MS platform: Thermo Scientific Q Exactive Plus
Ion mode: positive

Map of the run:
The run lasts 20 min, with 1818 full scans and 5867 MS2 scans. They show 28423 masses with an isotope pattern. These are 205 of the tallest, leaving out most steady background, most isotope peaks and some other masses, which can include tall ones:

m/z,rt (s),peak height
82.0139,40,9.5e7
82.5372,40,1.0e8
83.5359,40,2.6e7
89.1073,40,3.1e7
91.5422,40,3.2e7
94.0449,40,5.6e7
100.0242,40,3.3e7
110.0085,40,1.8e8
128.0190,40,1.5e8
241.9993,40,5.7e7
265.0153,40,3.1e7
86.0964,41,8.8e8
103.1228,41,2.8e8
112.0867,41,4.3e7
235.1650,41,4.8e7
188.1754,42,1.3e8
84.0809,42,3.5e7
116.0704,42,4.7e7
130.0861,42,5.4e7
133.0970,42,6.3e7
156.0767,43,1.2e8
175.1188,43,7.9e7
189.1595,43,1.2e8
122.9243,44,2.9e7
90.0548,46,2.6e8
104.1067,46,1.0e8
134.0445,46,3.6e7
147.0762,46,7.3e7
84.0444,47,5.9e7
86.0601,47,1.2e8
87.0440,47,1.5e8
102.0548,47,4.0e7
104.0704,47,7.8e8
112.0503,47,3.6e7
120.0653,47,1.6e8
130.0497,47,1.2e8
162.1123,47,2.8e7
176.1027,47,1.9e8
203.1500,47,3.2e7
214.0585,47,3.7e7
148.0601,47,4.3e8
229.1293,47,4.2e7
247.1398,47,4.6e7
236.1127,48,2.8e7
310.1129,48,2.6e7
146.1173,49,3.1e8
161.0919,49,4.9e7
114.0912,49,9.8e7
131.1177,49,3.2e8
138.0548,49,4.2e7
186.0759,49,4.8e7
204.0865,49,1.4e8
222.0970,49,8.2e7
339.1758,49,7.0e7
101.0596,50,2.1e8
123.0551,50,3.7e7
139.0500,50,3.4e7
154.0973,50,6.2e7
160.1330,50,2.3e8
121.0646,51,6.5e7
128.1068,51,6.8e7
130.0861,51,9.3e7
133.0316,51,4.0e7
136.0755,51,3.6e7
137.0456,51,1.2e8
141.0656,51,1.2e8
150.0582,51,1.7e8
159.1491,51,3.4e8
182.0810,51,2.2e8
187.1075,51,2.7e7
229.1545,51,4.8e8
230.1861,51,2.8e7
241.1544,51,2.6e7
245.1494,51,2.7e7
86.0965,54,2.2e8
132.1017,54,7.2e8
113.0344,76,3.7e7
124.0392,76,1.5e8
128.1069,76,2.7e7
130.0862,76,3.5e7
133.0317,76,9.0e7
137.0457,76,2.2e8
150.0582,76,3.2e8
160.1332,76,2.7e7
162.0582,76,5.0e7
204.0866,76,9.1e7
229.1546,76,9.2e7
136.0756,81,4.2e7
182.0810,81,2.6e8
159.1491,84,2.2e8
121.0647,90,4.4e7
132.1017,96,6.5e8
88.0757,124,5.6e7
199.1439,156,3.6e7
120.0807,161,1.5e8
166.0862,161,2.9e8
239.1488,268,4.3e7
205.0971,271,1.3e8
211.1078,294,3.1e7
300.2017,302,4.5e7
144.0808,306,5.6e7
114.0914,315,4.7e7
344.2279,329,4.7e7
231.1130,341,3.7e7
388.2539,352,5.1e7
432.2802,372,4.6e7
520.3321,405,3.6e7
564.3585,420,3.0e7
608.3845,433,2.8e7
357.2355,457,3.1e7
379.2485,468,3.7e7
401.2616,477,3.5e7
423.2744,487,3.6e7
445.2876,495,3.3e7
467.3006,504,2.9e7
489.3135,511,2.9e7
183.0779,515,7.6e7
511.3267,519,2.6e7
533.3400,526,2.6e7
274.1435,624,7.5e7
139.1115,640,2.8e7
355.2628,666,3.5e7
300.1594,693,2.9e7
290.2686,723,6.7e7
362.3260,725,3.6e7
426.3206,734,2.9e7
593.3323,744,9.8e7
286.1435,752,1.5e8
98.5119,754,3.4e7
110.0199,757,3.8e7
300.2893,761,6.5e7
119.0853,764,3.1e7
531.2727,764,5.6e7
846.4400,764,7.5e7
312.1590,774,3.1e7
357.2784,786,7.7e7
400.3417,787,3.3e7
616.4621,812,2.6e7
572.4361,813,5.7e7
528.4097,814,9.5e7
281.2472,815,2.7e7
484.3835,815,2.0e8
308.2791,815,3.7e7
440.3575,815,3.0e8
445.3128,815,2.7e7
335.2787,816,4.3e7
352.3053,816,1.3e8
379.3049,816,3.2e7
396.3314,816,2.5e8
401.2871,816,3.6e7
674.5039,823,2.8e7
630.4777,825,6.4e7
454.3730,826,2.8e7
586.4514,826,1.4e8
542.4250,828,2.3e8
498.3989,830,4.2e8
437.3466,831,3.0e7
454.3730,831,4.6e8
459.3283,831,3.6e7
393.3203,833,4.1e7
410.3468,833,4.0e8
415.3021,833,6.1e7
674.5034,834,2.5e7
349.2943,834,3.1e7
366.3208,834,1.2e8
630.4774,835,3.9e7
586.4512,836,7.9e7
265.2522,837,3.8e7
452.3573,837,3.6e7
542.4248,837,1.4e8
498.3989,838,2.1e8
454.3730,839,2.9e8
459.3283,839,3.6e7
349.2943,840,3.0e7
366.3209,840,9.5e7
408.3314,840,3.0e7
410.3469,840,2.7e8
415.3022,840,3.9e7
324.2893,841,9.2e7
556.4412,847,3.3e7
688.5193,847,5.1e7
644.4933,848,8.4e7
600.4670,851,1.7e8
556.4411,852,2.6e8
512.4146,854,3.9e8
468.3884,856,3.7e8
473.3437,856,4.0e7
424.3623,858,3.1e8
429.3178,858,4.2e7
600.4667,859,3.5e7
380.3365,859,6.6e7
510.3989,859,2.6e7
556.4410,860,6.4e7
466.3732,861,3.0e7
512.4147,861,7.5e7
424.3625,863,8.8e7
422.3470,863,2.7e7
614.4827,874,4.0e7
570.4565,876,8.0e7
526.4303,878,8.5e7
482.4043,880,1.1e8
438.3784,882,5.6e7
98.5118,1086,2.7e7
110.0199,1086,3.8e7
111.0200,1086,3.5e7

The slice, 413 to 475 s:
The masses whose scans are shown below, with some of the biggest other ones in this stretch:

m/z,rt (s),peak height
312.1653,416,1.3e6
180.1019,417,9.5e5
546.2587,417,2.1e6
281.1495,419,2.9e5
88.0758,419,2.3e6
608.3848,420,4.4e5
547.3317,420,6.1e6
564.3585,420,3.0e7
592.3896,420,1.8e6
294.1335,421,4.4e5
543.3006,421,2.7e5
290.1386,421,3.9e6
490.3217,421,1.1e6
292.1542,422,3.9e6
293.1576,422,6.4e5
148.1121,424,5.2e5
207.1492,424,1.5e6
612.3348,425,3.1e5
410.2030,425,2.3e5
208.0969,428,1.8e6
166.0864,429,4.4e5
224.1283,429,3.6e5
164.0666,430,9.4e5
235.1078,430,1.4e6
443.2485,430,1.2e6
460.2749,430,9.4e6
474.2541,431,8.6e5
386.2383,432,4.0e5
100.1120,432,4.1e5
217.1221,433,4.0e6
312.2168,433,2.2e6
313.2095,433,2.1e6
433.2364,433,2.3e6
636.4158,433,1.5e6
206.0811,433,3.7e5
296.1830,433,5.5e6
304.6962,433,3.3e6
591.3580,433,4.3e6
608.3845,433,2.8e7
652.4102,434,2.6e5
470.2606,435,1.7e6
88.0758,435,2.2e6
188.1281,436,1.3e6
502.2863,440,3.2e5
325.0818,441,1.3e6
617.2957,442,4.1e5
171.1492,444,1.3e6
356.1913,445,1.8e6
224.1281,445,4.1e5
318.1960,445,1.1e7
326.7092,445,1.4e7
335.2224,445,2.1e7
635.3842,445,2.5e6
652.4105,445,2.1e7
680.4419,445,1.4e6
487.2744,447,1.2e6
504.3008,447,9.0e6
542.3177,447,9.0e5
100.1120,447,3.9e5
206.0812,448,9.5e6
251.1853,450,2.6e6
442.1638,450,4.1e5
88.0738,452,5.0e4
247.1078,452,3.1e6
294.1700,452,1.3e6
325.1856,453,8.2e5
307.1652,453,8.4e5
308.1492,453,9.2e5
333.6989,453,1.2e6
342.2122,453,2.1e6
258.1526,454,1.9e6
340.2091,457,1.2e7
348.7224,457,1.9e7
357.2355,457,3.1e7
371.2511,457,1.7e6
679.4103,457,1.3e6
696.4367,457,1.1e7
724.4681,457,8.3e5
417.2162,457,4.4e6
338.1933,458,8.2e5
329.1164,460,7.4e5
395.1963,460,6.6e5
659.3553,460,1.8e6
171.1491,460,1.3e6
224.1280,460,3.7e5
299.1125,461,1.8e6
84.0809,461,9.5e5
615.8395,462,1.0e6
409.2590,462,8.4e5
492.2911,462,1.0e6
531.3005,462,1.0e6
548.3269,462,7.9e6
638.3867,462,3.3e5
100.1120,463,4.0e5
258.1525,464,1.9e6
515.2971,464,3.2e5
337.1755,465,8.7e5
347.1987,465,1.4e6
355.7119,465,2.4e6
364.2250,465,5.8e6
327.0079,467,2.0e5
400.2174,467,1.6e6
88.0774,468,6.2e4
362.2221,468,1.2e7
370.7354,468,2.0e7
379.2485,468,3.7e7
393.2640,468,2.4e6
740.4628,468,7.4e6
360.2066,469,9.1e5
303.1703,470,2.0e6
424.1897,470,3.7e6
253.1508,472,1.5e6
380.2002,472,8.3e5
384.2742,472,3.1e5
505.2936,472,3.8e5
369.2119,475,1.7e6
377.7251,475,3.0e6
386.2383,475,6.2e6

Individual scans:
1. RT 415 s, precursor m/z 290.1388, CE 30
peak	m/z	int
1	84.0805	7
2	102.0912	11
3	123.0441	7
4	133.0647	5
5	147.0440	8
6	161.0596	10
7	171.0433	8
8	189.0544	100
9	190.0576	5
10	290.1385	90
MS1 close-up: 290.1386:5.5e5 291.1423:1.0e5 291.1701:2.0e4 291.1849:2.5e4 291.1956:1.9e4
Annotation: Tentatively O=C(C=CC=Cc1ccc(O)c(O)c1)N1CCC(O)CC1 (C16H19NO4, [M+H]+).
Possible structures for C16H19NO4 [M+H]+ (probability): O=C(C=CC=Cc1ccc(O)c(O)c1)N1CCC(O)CC1 0.70; not listed 0.30
Peak formulas, by exact mass: 290.1385 = C16H20NO4+ precursor; 189.0544 = C11H9O3+; 171.0433 = C11H7O2+; 161.0596 = C10H9O2+; 147.0440 = C9H7O2+; 133.0647 = C9H9O+; 123.0441 = C7H7O2+; 102.0912 = C5H12NO+; 84.0805 = C5H10N+

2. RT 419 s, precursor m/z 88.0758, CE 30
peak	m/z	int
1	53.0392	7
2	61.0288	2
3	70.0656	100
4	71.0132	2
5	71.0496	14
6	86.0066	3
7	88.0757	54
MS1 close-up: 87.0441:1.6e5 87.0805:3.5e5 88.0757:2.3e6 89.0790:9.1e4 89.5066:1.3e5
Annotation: Likely formula C4H9NO ([M+H]+, ion C4H10NO+).
Possible structures for C4H9NO [M+H]+ (probability): 3-iminobutan-2-ol, CC(=N)C(C)O 0.13; 4-iminobutan-2-ol, CC(O)CC=N 0.08; 4-iminobutan-1-ol, N=CCCCO 0.05; not listed 0.74
Peak formulas, by exact mass: 88.0757 = C4H10NO+ precursor; 71.0496 = C4H7O+ (NH3 lost); 70.0656 = C4H8N+ (H2O lost); 53.0392 = C4H5+ (H2O + NH3 lost)

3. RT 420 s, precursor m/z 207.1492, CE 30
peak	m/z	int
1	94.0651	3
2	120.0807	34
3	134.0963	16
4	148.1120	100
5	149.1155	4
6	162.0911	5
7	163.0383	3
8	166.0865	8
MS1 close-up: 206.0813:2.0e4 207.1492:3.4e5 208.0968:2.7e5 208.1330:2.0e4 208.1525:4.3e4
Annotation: Composition C12H19N2O+; not identified further.
Peak formulas, by exact mass: 162.0911 = C10H12NO+ (C2H7N lost); 148.1120 = C10H14N+ (C2H5NO lost); 134.0963 = C9H12N+ (C3H7NO lost); 120.0807 = C8H10N+ (C4H9NO lost)

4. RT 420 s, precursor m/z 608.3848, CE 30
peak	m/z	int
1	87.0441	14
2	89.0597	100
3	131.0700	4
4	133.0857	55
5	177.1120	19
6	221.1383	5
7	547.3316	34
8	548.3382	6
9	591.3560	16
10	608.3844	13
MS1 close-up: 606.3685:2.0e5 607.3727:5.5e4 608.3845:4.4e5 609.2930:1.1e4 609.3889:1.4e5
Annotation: Level 3: C26H54O14 | [M+NH4]+ | HO-PEG13-OH or isomer | C(COCCO)OCCOCCOCCOCCOCCOCCOCCOCCOCCOCCOCCO.
Peak formulas, by exact mass: 608.3844 = C26H58NO14+ precursor; 221.1383 = C10H21O5+; 177.1120 = C8H17O4+; 133.0857 = C6H13O3+; 89.0597 = C4H9O2+; 87.0441 = C4H7O2+

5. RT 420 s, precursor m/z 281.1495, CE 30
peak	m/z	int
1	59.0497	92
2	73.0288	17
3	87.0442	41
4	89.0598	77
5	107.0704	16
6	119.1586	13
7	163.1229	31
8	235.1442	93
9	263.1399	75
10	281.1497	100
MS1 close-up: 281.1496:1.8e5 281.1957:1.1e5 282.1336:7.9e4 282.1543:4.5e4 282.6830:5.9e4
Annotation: Composition C14H21N2O4+; not identified further.
Possible structures for C14H20N2O4 [M+H]+ (probability): CCC(C)C(N=Cc1c(CO)cnc(C)c1O)C(=O)O 0.07; N6-(Benzyloxycarbonyl)-lysine(ZLys), NC(CCCCNC(=O)OCc1ccccc1)C(=O)O 0.06; CC1N=C(CCCCCCC2=NC(C)C(=O)O2)OC1=O 0.05; not listed 0.82
Peak formulas, by exact mass: 281.1497 = C14H21N2O4+ precursor; 263.1399 = C14H19N2O3+ (H2O lost); 235.1442 = C13H19N2O2+ (CH2O2 lost); 163.1229 = C10H15N2+; 107.0704 = C4H11O3+; 87.0442 = C4H7O2+; 73.0288 = C3H5O2+; 59.0497 = C3H7O+

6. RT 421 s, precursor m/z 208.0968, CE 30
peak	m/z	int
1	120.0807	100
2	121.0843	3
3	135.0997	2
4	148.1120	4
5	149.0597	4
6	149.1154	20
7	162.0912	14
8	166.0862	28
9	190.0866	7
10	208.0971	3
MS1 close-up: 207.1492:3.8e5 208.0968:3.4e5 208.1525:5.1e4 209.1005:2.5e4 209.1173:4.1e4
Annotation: Neutral formula C11H13NO3 ([M+H]+); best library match N-acetylphenylalanine, SMILES CC(=O)NC(Cc1ccccc1)C(=O)O.
Peak formulas, by exact mass: 208.0971 = C11H14NO3+ precursor; 166.0862 = C9H12NO2+ (C2H2O lost); 162.0912 = C10H12NO+ (CH2O2 lost); 149.0597 = C9H9O2+ from *C(Cc1ccccc1)C(=O)O; 120.0807 = C8H10N+ phenylalanine immonium

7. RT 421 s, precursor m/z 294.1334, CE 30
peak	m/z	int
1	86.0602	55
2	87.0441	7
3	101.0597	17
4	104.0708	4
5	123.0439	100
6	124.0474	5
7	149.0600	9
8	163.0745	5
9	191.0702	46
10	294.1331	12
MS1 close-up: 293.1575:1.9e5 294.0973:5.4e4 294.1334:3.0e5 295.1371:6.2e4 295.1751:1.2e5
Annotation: Composition C15H20NO5+; not identified further.
Peak formulas, by exact mass: 294.1331 = C15H20NO5+ precursor; 191.0702 = C11H11O3+; 163.0745 = C10H11O2+; 149.0600 = C9H9O2+; 123.0439 = C7H7O2+; 104.0708 = C4H10NO2+; 101.0597 = C5H9O2+; 87.0441 = C4H7O2+; 86.0602 = C4H8NO+

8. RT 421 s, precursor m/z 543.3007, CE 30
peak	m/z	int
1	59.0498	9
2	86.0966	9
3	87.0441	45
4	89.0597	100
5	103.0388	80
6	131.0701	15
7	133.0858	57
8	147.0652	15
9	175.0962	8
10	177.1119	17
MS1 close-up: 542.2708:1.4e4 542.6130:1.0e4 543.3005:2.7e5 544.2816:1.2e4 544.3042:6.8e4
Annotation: Composition C24H47O13+; not identified further.
Possible structures for C24H46O13 [M+H]+ (probability): CC(C)(C)OC(=O)COCCOCCOCCOCCOCCOCCOCCOCCOCC(=O)O 0.14; not listed 0.86
Peak formulas, by exact mass: 177.1119 = C8H17O4+; 175.0962 = C8H15O4+; 147.0652 = C6H11O4+; 133.0858 = C6H13O3+; 131.0701 = C6H11O3+; 103.0388 = C4H7O3+; 89.0597 = C4H9O2+; 87.0441 = C4H7O2+; 59.0498 = C3H7O+

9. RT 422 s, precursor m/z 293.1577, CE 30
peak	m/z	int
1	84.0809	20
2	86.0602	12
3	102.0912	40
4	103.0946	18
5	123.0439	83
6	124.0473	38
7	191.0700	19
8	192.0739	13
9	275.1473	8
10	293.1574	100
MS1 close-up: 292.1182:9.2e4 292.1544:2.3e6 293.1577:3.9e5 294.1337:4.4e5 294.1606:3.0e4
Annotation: Composition C16H22NO4+; not identified further. The selected precursor is its M+1 isotope peak.

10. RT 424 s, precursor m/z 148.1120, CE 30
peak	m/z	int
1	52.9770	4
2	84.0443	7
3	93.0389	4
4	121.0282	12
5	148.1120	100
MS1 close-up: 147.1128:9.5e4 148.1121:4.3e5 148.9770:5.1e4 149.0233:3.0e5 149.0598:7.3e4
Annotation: Elutes with scan 3, which has this ion among its fragments, so it may be a piece broken off in the ion source. Going by this scan only: Ion formula probably C10H14N+.

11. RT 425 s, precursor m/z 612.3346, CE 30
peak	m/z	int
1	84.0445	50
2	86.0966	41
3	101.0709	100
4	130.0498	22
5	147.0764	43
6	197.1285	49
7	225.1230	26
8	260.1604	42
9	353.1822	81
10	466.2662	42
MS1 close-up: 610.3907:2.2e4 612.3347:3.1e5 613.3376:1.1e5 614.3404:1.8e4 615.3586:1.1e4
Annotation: Ion formula probably C27H46N7O9+.
Peak formulas, by exact mass: 466.2662 = C22H36N5O6+; 353.1822 = C16H25N4O5+; 260.1604 = C11H22N3O4+; 225.1230 = C11H17N2O3+; 197.1285 = C10H17N2O2+; 147.0764 = C5H11N2O3+; 130.0498 = C5H8NO3+; 101.0709 = C4H9N2O+; 86.0966 = C5H12N+; 84.0445 = C4H6NO+

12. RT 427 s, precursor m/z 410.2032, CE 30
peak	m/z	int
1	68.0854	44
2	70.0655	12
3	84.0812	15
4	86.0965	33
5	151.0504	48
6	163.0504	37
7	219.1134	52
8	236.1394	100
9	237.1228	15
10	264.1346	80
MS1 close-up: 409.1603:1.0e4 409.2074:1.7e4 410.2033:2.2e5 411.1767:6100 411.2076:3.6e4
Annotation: Mass differences fit C12H20O10 to 86.0965. Small ions: 86.0965 C5H12N+, 84.0812 C5H10N+, 70.0655 C4H8N+. Possible markers: 86.0965 (leucine or isoleucine immonium).

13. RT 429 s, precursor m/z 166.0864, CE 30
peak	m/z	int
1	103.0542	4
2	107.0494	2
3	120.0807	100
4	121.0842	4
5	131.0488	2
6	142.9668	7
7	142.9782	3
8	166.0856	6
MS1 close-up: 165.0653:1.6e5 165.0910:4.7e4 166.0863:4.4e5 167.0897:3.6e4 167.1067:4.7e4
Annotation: Composition C9H12NO2+; not identified further. Class: Carboxylic acids and derivatives.
Peak formulas, by exact mass: 166.0856 = C9H12NO2+ precursor; 120.0807 = C8H10N+ (CH2O2 lost)

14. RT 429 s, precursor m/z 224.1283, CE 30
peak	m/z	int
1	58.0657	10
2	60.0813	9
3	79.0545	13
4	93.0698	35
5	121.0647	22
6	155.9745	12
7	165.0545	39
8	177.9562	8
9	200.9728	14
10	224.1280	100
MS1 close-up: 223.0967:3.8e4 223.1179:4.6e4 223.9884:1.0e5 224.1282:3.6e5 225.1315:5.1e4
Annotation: Composition C12H18NO3+; not identified further.
Peak formulas, by exact mass: 224.1280 = C12H18NO3+ precursor; 165.0545 = C9H9O3+ (C3H9N lost); 121.0647 = C8H9O+; 93.0698 = C7H9+; 79.0545 = C6H7+; 60.0813 = C3H10N+; 58.0657 = C3H8N+

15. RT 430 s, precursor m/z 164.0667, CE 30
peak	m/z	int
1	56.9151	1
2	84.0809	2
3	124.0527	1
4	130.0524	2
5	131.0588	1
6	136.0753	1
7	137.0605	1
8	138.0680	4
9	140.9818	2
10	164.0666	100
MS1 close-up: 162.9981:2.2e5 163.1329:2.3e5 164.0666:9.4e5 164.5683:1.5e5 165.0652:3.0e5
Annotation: Small ions: 84.0809 C5H10N+. Possible markers: 84.0809 (lysine or pipecolate immonium).

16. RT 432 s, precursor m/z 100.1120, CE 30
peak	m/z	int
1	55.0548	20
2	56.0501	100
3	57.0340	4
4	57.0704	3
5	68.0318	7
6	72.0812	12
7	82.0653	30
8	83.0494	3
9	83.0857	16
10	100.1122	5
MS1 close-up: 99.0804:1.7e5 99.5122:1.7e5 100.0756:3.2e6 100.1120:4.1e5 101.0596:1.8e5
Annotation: Likely formula C6H13N ([M+H]+, ion C6H14N+).
Possible structures for C6H13N [M+H]+ (probability): Cyclohexylamine, NC1CCCCC1 0.44; not listed 0.56
Peak formulas, by exact mass: 100.1122 = C6H14N+ precursor; 83.0857 = C6H11+ (NH3 lost); 72.0812 = C4H10N+ (C2H4 lost); 56.0501 = C3H6N+ (C3H8 lost); 55.0548 = C4H7+ (C2H7N lost)

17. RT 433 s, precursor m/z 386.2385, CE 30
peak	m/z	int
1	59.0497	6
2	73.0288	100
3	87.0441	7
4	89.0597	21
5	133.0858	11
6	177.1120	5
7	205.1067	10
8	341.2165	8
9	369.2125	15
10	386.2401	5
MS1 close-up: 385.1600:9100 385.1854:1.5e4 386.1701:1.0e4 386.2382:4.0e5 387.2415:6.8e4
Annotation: Likely formula C16H32O9 ([M+NH4]+, ion C16H36NO9+). Class: Carboxylic acids and derivatives.
Possible structures for C16H32O9 [M+NH4]+ (probability): COCCOCCOCCOCCOCCOCCOCCOC=O 0.43; not listed 0.57
Peak formulas, by exact mass: 386.2401 = C16H36NO9+ precursor; 369.2125 = C16H33O9+ (NH3 lost); 341.2165 = C15H33O8+ (CH3NO lost); 205.1067 = C9H17O5+; 177.1120 = C8H17O4+; 133.0858 = C6H13O3+; 89.0597 = C4H9O2+; 87.0441 = C4H7O2+; 73.0288 = C3H5O2+; 59.0497 = C3H7O+

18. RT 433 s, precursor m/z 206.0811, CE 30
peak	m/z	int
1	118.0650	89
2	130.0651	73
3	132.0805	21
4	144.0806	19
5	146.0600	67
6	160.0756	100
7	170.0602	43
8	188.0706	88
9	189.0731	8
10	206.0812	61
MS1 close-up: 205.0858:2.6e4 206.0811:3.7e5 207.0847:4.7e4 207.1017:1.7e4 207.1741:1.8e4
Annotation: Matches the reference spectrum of Indolelactic acid. Formula C11H11NO3, ion [M+H]+, structure O=C(O)C(O)Cc1c[nH]c2ccccc12. Compound class: Organoheterocyclic compounds > Indoles and derivatives.
Peak formulas, by exact mass: 206.0812 = C11H12NO3+ precursor; 188.0706 = C11H10NO2+ (H2O lost); 170.0602 = C11H8NO+ (2 H2O lost); 160.0756 = C10H10NO+ (CH2O2 lost); 146.0600 = C9H8NO+ (C2H4O2 lost); 144.0806 = C10H10N+ (CH2O3 lost); 132.0805 = C9H10N+ from *Cc1c[nH]c2ccccc12; 130.0651 = C9H8N+ indolylmethyl (quinolinium); 118.0650 = C8H8N+ from *c1c[nH]c2ccccc12

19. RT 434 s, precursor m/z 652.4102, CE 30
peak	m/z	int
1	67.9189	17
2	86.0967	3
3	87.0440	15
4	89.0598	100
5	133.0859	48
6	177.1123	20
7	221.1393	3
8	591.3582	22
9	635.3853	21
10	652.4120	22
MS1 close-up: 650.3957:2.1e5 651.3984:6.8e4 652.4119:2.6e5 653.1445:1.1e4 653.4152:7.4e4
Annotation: Tentative: HO-PEG14-OH (C28H58O15, [M+NH4]+), OCCOCCOCCOCCOCCOCCOCCOCCOCCOCCOCCOCCOCCOCCO, or a close isomer.
Peak formulas, by exact mass: 652.4120 = C28H62NO15+ precursor; 635.3853 = C28H59O15+ (NH3 lost); 221.1393 = C10H21O5+; 177.1123 = C8H17O4+; 133.0859 = C6H13O3+; 89.0598 = C4H9O2+; 87.0440 = C4H7O2+

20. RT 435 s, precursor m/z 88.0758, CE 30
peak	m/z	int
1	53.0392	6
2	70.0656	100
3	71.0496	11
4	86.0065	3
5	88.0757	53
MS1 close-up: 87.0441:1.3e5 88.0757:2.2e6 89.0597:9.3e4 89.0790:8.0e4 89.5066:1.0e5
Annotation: Likely formula C4H9NO ([M+H]+, ion C4H10NO+).
Possible structures for C4H9NO [M+H]+ (probability): 3-iminobutan-2-ol, CC(=N)C(C)O 0.13; 4-iminobutan-2-ol, CC(O)CC=N 0.08; 4-iminobutan-1-ol, N=CCCCO 0.05; not listed 0.74
Peak formulas, by exact mass: 88.0757 = C4H10NO+ precursor; 71.0496 = C4H7O+ (NH3 lost); 70.0656 = C4H8N+ (H2O lost); 53.0392 = C4H5+ (H2O + NH3 lost)

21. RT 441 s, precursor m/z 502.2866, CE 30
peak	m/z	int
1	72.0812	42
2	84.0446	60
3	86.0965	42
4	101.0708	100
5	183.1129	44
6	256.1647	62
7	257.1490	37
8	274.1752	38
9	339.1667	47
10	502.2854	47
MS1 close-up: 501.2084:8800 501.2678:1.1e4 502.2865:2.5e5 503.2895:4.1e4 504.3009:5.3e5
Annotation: Small ions: 101.0708 C4H9N2O+, 86.0965 C5H12N+, 84.0446 C4H6NO+, 72.0812 C4H10N+. Possible markers: 86.0965 (leucine or isoleucine immonium), 84.0446 (glutamate or glutamine fragment). Ranked ion formulas (unconfirmed): C22H40N5O8+ 0.24.

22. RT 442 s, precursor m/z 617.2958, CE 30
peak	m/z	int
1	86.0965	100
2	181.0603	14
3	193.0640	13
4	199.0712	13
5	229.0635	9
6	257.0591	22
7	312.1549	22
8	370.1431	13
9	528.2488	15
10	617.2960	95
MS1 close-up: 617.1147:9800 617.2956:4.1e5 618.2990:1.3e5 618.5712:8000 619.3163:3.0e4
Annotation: Small ions: 86.0965 C5H12N+. Possible markers: 86.0965 (leucine or isoleucine immonium).

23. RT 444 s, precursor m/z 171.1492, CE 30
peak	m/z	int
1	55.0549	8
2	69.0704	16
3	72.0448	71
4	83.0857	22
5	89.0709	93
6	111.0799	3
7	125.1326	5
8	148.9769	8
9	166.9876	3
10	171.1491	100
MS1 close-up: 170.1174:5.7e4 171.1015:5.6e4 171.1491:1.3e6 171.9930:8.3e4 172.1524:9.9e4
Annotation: Likely formula C9H18N2O ([M+H]+, ion C9H19N2O+).
Possible structures for C9H18N2O [M+H]+ (probability): 3-Cyclohexyl-1,1-dimethylurea, CN(C)C(=O)NC1CCCCC1 0.28; not listed 0.72
Peak formulas, by exact mass: 171.1491 = C9H19N2O+ precursor; 89.0709 = C3H9N2O+ (C6H10 lost); 83.0857 = C6H11+ (C3H8N2O lost); 72.0448 = C3H6NO+ (C6H13N lost); 69.0704 = C5H9+; 55.0549 = C4H7+

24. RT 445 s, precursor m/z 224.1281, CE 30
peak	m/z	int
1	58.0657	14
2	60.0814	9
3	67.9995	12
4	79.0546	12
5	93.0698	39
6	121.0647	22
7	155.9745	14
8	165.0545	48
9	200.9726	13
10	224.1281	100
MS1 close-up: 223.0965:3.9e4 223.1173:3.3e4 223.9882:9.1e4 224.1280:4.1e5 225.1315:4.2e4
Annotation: Composition C12H18NO3+; not identified further.
Peak formulas, by exact mass: 224.1281 = C12H18NO3+ precursor; 165.0545 = C9H9O3+ (C3H9N lost); 121.0647 = C8H9O+; 93.0698 = C7H9+; 79.0546 = C6H7+; 60.0814 = C3H10N+; 58.0657 = C3H8N+

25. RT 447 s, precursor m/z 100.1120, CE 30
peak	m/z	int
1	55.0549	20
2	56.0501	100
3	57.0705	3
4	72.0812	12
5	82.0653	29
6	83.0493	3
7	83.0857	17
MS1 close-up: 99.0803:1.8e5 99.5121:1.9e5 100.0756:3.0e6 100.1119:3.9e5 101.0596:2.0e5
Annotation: Likely formula C6H13N ([M+H]+, ion C6H14N+).
Possible structures for C6H13N [M+H]+ (probability): Cyclohexylamine, NC1CCCCC1 0.44; not listed 0.56
Peak formulas, by exact mass: 83.0857 = C6H11+ (NH3 lost); 72.0812 = C4H10N+ (C2H4 lost); 56.0501 = C3H6N+ (C3H8 lost); 55.0549 = C4H7+ (C2H7N lost)

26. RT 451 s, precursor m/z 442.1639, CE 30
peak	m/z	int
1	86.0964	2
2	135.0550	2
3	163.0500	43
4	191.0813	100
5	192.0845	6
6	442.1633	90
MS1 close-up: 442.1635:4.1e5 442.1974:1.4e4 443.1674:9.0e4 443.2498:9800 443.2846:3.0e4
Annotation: Tentatively O=c1[nH]c2cc(O)ccc2n1CCCN1CCC(n2c(=O)[nH]c3cc(Cl)ccc32)CC1 or a related isomer (C22H24ClN5O3, [M+H]+). Class: Benzimidazoles.
Possible structures for C22H24ClN5O3 [M+H]+ (probability): O=c1[nH]c2cc(O)ccc2n1CCCN1CCC(n2c(=O)[nH]c3cc(Cl)ccc32)CC1 0.39; O=c1[nH]c2ccc(O)cc2n1CCCN1CCC(n2c(=O)[nH]c3cc(Cl)ccc32)CC1 0.21; O=c1[nH]c2cccc(O)c2n1CCCN1CCC(n2c(=O)[nH]c3cc(Cl)ccc32)CC1 0.10; not listed 0.30
Peak formulas, by exact mass: 442.1633 = C22H25ClN5O3+ precursor; 191.0813 = C10H11N2O2+; 163.0500 = C8H7N2O2+

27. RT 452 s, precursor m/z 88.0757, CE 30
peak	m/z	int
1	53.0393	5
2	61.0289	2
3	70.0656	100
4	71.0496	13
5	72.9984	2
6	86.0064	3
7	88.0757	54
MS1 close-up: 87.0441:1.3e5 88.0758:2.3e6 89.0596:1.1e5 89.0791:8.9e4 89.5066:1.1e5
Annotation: Likely formula C4H9NO ([M+H]+, ion C4H10NO+).
Possible structures for C4H9NO [M+H]+ (probability): 3-iminobutan-2-ol, CC(=N)C(C)O 0.13; 4-iminobutan-2-ol, CC(O)CC=N 0.08; 4-iminobutan-1-ol, N=CCCCO 0.05; not listed 0.74
Peak formulas, by exact mass: 88.0757 = C4H10NO+ precursor; 71.0496 = C4H7O+ (NH3 lost); 70.0656 = C4H8N+ (H2O lost); 53.0393 = C4H5+ (H2O + NH3 lost)

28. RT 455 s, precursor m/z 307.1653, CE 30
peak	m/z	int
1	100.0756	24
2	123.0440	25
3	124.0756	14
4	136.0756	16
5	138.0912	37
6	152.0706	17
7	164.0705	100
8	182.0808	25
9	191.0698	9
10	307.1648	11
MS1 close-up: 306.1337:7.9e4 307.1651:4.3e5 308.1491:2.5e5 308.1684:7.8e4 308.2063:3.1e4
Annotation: Ion formula probably C16H23N2O4+.
Peak formulas, by exact mass: 307.1648 = C16H23N2O4+ precursor; 191.0698 = C11H11O3+; 182.0808 = C9H12NO3+; 164.0705 = C9H10NO2+; 152.0706 = C8H10NO2+; 138.0912 = C8H12NO+; 136.0756 = C8H10NO+; 124.0756 = C7H10NO+; 123.0440 = C7H7O2+; 100.0756 = C5H10NO+

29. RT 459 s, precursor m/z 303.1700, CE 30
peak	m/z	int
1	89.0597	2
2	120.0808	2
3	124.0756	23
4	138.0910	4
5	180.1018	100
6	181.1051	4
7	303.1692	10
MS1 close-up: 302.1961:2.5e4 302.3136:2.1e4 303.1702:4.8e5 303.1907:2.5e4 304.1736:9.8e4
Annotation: Ion formula probably C17H23N2O3+.
Peak formulas, by exact mass: 303.1692 = C17H23N2O3+ precursor; 180.1018 = C10H14NO2+; 124.0756 = C7H10NO+

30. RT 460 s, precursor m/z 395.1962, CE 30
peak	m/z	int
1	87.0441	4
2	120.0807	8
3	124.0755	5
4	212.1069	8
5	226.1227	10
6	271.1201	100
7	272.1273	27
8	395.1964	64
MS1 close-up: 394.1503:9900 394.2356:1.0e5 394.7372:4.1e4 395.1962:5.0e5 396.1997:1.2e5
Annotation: Ion formula probably C23H27N2O4+. A better scan would help confirm this.
Peak formulas, by exact mass: 395.1964 = C23H27N2O4+ precursor; 272.1273 = C16H18NO3+; 271.1201 = C16H17NO3+•; 226.1227 = C15H16NO+; 212.1069 = C14H14NO+; 124.0755 = C7H10NO+; 120.0807 = C8H10N+

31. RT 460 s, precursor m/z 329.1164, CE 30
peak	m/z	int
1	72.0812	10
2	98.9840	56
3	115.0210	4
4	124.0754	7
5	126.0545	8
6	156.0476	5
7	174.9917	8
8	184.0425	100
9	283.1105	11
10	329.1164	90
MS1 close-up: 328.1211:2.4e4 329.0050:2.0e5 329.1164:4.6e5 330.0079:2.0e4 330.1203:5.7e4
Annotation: Ion formula probably C14H21N2O5S+.
Peak formulas, by exact mass: 329.1164 = C14H21N2O5S+ precursor; 283.1105 = C13H19N2O3S+ (CH2O2 lost); 184.0425 = C8H10NO2S+; 156.0476 = C7H10NOS+; 126.0545 = C6H8NO2+; 124.0754 = C7H10NO+; 115.0210 = C5H7OS+; 72.0812 = C4H10N+

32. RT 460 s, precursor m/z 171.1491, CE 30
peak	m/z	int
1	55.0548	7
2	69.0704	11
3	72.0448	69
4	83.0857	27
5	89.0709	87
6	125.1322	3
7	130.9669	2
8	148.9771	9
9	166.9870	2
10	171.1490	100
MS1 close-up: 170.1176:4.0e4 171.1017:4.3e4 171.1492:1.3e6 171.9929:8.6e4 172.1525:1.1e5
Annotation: Likely formula C9H18N2O ([M+H]+, ion C9H19N2O+).
Possible structures for C9H18N2O [M+H]+ (probability): 3-Cyclohexyl-1,1-dimethylurea, CN(C)C(=O)NC1CCCCC1 0.28; not listed 0.72
Peak formulas, by exact mass: 171.1490 = C9H19N2O+ precursor; 89.0709 = C3H9N2O+ (C6H10 lost); 83.0857 = C6H11+ (C3H8N2O lost); 72.0448 = C3H6NO+ (C6H13N lost); 69.0704 = C5H9+; 55.0548 = C4H7+

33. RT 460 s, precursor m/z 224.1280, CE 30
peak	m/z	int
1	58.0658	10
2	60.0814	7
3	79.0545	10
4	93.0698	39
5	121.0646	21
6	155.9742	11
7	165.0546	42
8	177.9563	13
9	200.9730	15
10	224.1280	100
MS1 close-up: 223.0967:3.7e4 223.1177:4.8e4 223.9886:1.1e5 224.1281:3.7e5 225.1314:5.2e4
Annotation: Composition C12H18NO3+; not identified further.
Peak formulas, by exact mass: 224.1280 = C12H18NO3+ precursor; 165.0546 = C9H9O3+ (C3H9N lost); 121.0646 = C8H9O+; 93.0698 = C7H9+; 79.0545 = C6H7+; 60.0814 = C3H10N+; 58.0658 = C3H8N+

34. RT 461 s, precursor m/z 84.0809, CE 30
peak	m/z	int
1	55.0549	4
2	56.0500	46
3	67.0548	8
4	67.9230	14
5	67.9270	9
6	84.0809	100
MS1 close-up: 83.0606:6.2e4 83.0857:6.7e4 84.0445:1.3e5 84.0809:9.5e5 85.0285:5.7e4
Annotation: Composition C5H10N+; not identified further.
Peak formulas, by exact mass: 84.0809 = C5H10N+ precursor; 67.0548 = C5H7+ (NH3 lost); 56.0500 = C3H6N+ (C2H4 lost); 55.0549 = C4H7+ (CH3N lost)

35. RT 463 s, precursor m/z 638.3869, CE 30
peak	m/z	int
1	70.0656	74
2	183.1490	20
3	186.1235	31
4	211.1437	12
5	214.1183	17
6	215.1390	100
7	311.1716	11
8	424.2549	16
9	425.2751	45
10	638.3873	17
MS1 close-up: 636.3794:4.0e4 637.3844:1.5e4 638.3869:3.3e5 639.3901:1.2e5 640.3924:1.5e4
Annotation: Likely formula C30H51N7O8 ([M+H]+, ion C30H52N7O8+). Class: Polypeptides.
Peak formulas, by exact mass: 638.3873 = C30H52N7O8+ precursor; 425.2751 = C21H37N4O5+; 424.2549 = C20H34N5O5+; 311.1716 = C14H23N4O4+; 215.1390 = C10H19N2O3+; 214.1183 = C9H16N3O3+; 211.1437 = C11H19N2O2+; 186.1235 = C8H16N3O2+; 183.1490 = C10H19N2O+; 70.0656 = C4H8N+

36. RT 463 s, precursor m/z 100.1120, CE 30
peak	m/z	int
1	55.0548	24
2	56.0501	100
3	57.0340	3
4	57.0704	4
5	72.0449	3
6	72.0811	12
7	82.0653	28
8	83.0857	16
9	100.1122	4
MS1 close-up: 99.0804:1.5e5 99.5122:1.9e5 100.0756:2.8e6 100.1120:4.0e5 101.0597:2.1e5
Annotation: Likely formula C6H13N ([M+H]+, ion C6H14N+).
Possible structures for C6H13N [M+H]+ (probability): Cyclohexylamine, NC1CCCCC1 0.44; not listed 0.56
Peak formulas, by exact mass: 100.1122 = C6H14N+ precursor; 83.0857 = C6H11+ (NH3 lost); 72.0811 = C4H10N+ (C2H4 lost); 57.0704 = C4H9+ (C2H5N lost); 56.0501 = C3H6N+ (C3H8 lost); 55.0548 = C4H7+ (C2H7N lost)

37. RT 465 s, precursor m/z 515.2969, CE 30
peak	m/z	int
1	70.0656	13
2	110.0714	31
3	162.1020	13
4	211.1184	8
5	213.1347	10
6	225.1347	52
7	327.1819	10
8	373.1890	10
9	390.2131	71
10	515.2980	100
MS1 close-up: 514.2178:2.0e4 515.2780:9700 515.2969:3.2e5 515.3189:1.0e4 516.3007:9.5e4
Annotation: Small ions: 162.1020 C9H12N3+, 110.0714 C5H8N3+, 70.0656 C4H8N+. Possible markers: 110.0714 (histidine immonium), 70.0656 (proline immonium).

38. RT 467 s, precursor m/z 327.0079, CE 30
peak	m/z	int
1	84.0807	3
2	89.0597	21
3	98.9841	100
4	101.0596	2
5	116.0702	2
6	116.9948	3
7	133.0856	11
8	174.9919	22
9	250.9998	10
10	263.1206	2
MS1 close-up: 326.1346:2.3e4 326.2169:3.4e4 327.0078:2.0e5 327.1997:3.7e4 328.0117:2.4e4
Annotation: Composition C9H19Cl3O4P+; not identified further.
Possible structures for C9H18Cl3O4P [M+H]+ (probability): Tris(1-chloro-2-propyl)phosphate, CC(CCl)OP(=O)(OC(C)CCl)OC(C)CCl 0.28; bis(1-chloropropan-2-yl) 2-chloropropyl phosphate, CC(Cl)COP(=O)(OC(C)CCl)OC(C)CCl 0.05; Tris(2-chloropropyl) phosphate, CC(Cl)COP(=O)(OCC(C)Cl)OCC(C)Cl 0.04; not listed 0.63

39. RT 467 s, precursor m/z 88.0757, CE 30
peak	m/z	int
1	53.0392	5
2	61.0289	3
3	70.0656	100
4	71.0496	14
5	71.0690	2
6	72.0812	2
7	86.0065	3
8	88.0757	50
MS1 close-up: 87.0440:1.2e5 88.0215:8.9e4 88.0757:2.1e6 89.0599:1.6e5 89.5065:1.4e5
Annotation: Likely formula C4H9NO ([M+H]+, ion C4H10NO+).
Possible structures for C4H9NO [M+H]+ (probability): 3-iminobutan-2-ol, CC(=N)C(C)O 0.13; 4-iminobutan-2-ol, CC(O)CC=N 0.08; 4-iminobutan-1-ol, N=CCCCO 0.05; not listed 0.74
Peak formulas, by exact mass: 88.0757 = C4H10NO+ precursor; 71.0496 = C4H7O+ (NH3 lost); 70.0656 = C4H8N+ (H2O lost); 53.0392 = C4H5+ (H2O + NH3 lost)

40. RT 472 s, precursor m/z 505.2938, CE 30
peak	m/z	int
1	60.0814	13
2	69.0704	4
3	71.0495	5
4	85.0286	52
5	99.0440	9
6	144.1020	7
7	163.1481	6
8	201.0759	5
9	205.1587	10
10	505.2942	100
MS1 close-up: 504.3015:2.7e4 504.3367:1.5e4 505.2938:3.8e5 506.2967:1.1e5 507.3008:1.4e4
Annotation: Small ions: 163.1481 C12H19+, 144.1020 C7H14NO2+, 99.0440 C5H7O2+, 85.0286 C4H5O2+, 71.0495 C4H7O+, 69.0704 C5H9+, 60.0814 C3H10N+. Possible markers: 85.0286 (the acylcarnitine marker). Ranked ion formulas (unconfirmed): C24H45N2O7S+ 0.25.

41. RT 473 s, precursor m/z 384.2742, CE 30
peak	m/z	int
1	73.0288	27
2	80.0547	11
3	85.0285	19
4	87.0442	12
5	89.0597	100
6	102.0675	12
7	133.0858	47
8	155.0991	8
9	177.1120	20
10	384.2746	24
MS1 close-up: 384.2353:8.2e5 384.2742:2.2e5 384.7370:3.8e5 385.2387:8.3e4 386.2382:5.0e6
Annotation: Ion formula probably C21H38NO5+. The spectrum may be mixed.
Peak formulas, by exact mass: 384.2746 = C21H38NO5+ precursor; 87.0442 = C4H7O2+; 85.0285 = C4H5O2+; 73.0288 = C3H5O2+

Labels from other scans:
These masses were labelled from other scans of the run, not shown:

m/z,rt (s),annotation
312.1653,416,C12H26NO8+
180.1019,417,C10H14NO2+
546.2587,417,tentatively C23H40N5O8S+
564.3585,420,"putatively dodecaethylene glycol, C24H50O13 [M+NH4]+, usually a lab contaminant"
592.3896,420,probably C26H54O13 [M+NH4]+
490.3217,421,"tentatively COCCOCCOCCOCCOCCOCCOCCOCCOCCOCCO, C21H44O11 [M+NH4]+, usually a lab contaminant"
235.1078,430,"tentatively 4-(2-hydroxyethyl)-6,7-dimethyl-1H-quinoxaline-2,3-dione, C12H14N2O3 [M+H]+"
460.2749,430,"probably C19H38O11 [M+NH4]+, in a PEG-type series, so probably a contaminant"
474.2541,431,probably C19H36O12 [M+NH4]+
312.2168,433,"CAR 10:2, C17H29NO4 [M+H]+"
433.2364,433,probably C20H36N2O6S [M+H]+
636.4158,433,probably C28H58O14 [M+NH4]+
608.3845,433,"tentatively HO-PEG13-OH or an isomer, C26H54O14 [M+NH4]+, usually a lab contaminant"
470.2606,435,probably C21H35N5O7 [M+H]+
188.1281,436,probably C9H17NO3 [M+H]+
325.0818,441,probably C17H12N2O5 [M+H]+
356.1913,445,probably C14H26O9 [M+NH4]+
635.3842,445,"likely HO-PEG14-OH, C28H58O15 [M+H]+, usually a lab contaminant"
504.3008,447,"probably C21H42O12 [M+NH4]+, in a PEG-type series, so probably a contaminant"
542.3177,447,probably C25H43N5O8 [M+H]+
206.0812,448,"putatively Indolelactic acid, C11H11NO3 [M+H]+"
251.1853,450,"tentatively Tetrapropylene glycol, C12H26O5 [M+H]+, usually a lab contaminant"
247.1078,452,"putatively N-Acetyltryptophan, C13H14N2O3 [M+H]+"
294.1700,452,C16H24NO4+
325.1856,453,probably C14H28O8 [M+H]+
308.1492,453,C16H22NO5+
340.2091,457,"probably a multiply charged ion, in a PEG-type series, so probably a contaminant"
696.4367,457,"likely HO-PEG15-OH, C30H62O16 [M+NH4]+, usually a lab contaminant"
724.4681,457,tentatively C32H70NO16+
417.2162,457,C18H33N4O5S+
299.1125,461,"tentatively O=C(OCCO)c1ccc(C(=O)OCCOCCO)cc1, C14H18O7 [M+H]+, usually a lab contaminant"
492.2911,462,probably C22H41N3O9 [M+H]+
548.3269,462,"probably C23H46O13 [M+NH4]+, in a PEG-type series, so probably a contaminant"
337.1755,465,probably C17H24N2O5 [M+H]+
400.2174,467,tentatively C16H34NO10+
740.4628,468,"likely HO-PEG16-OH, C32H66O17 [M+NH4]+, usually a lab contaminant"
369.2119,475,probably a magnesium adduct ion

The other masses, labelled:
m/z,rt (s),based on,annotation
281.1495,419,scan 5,C14H21N2O4+
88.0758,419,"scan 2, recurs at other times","probably C4H9NO [M+H]+ (perhaps background, or a peak's tail)"
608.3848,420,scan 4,"tentatively HO-PEG13-OH or an isomer, C26H54O14 [M+NH4]+, usually a lab contaminant"
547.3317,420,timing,"probably [M+H]+ of the molecule that gives 564.3585 (putatively dodecaethylene glycol), usually a lab contaminant"
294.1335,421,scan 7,C15H20NO5+
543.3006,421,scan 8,C24H47O13+
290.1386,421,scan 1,"tentatively O=C(C=CC=Cc1ccc(O)c(O)c1)N1CCC(O)CC1, C16H19NO4 [M+H]+"
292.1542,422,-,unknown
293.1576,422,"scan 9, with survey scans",probably an isotope peak of 292.1542
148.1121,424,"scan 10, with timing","C10H14N+, probably an in-source fragment of the molecule that gives 207.1492 (C12H19N2O+)"
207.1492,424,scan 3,C12H19N2O+
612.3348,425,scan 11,tentatively C27H46N7O9+
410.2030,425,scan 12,unknown
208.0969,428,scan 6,"putatively N-acetylphenylalanine, C11H13NO3 [M+H]+"
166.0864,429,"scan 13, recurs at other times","C9H12NO2+ (perhaps background, or a peak's tail)"
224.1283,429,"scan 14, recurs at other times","C12H18NO3+ (perhaps background, or a peak's tail)"
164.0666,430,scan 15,unknown
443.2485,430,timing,"probably [M+H]+ of the molecule that gives 460.2749 (C19H38O11), in a PEG-type series, so probably a contaminant"
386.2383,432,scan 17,probably C16H32O9 [M+NH4]+
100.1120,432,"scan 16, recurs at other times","probably C6H13N [M+H]+ (perhaps background, or a peak's tail)"
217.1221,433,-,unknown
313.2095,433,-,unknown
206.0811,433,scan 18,"putatively Indolelactic acid, C11H11NO3 [M+H]+"
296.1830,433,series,"likely a PEG-type polymer or detergent, one of a series with steps of C2H4O"
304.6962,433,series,"likely a PEG-type polymer or detergent, one of a series with steps of C2H4O"
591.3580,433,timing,"probably [M+H]+ of the molecule that gives 608.3845 (tentatively HO-PEG13-OH or an isomer), usually a lab contaminant"
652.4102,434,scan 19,"tentatively HO-PEG14-OH or an isomer, C28H58O15 [M+NH4]+, usually a lab contaminant"
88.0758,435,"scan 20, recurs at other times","probably C4H9NO [M+H]+ (perhaps background, or a peak's tail)"
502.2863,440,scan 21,unknown
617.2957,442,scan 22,unknown
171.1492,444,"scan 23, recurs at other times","probably C9H18N2O [M+H]+ (perhaps background, or a peak's tail)"
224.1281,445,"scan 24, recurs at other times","C12H18NO3+ (perhaps background, or a peak's tail)"
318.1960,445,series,"likely a PEG-type polymer or detergent, one of a series with steps of C2H4O"
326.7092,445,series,"likely a PEG-type polymer or detergent, one of a series with steps of C2H4O"
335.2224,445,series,"likely a PEG-type polymer or detergent, one of a series with steps of C2H4O"
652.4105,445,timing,"probably [M+NH4]+ of the molecule that gives 635.3842 (likely HO-PEG14-OH), usually a lab contaminant"
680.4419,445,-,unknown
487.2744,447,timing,"probably [M+H]+ of the molecule that gives 504.3008 (C21H42O12), in a PEG-type series, so probably a contaminant"
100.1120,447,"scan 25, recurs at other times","probably C6H13N [M+H]+ (perhaps background, or a peak's tail)"
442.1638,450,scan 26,"tentatively O=c1[nH]c2cc(O)ccc2n1CCCN1CCC(n2c(=O)[nH]c3cc(Cl)ccc32)CC1 or an isomer, C22H24ClN5O3 [M+H]+"
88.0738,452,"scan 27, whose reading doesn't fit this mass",unknown
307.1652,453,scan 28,tentatively C16H23N2O4+
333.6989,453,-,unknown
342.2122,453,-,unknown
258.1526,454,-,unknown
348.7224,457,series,"likely a PEG-type polymer or detergent, one of a series with steps of C2H4O"
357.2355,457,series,"likely a PEG-type polymer or detergent, one of a series with steps of C2H4O"
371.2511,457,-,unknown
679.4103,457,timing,"probably [M+H]+ of the molecule that gives 696.4367 (likely HO-PEG15-OH), usually a lab contaminant"
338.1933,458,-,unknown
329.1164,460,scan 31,tentatively C14H21N2O5S+
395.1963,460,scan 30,tentatively C23H27N2O4+
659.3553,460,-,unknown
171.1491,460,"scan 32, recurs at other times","probably C9H18N2O [M+H]+ (perhaps background, or a peak's tail)"
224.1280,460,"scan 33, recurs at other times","C12H18NO3+ (perhaps background, or a peak's tail)"
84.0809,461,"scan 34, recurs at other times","C5H10N+ (perhaps background, or a peak's tail)"
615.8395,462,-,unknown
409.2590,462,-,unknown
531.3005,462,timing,"probably [M+H]+ of the molecule that gives 548.3269 (C23H46O13), in a PEG-type series, so probably a contaminant"
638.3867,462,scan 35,probably C30H51N7O8 [M+H]+
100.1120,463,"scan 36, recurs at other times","probably C6H13N [M+H]+ (perhaps background, or a peak's tail)"
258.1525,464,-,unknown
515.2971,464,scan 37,unknown
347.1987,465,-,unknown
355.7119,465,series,"likely a PEG-type polymer or detergent, one of a series with steps of C2H4O"
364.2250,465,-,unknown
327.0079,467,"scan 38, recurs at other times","C9H19Cl3O4P+ (perhaps background, or a peak's tail)"
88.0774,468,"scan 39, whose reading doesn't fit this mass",unknown
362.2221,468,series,"likely a PEG-type polymer or detergent, one of a series with steps of C2H4O"
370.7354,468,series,"likely a PEG-type polymer or detergent, one of a series with steps of C2H4O"
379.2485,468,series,"likely a PEG-type polymer or detergent, one of a series with steps of C2H4O"
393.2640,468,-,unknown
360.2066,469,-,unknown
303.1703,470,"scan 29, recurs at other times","tentatively C17H23N2O3+ (perhaps background, or a peak's tail)"
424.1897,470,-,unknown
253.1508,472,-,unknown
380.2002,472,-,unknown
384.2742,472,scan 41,tentatively C21H38NO5+ (the spectrum may be mixed)
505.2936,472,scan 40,unknown
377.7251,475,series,"likely a PEG-type polymer or detergent, one of a series with steps of C2H4O"
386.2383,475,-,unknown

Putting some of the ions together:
- At 420 s, 2 masses probably come from one molecule, putatively dodecaethylene glycol (C24H50O13), usually a lab contaminant: 564.3585 [M+NH4]+ and 547.3317 [M+H]+.
- At 430 s, 2 masses probably come from one molecule, C19H38O11, in a PEG-type series, so probably a contaminant: 460.2749 [M+NH4]+ and 443.2485 [M+H]+.
- At 433 s, 2 masses probably come from one molecule, tentatively HO-PEG13-OH or an isomer (C26H54O14), usually a lab contaminant: 608.3845 [M+NH4]+ and 591.3580 [M+H]+.
- At 445 s, 2 masses probably come from one molecule, likely HO-PEG14-OH (C28H58O15), usually a lab contaminant: 635.3842 [M+H]+ and 652.4105 [M+NH4]+.
- At 447 s, 2 masses probably come from one molecule, C21H42O12, in a PEG-type series, so probably a contaminant: 504.3008 [M+NH4]+ and 487.2744 [M+H]+.
- At 457 s, 2 masses probably come from one molecule, likely HO-PEG15-OH (C30H62O16), usually a lab contaminant: 696.4367 [M+NH4]+ and 679.4103 [M+H]+.
- At 462 s, 2 masses probably come from one molecule, C23H46O13, in a PEG-type series, so probably a contaminant: 548.3269 [M+NH4]+ and 531.3005 [M+H]+.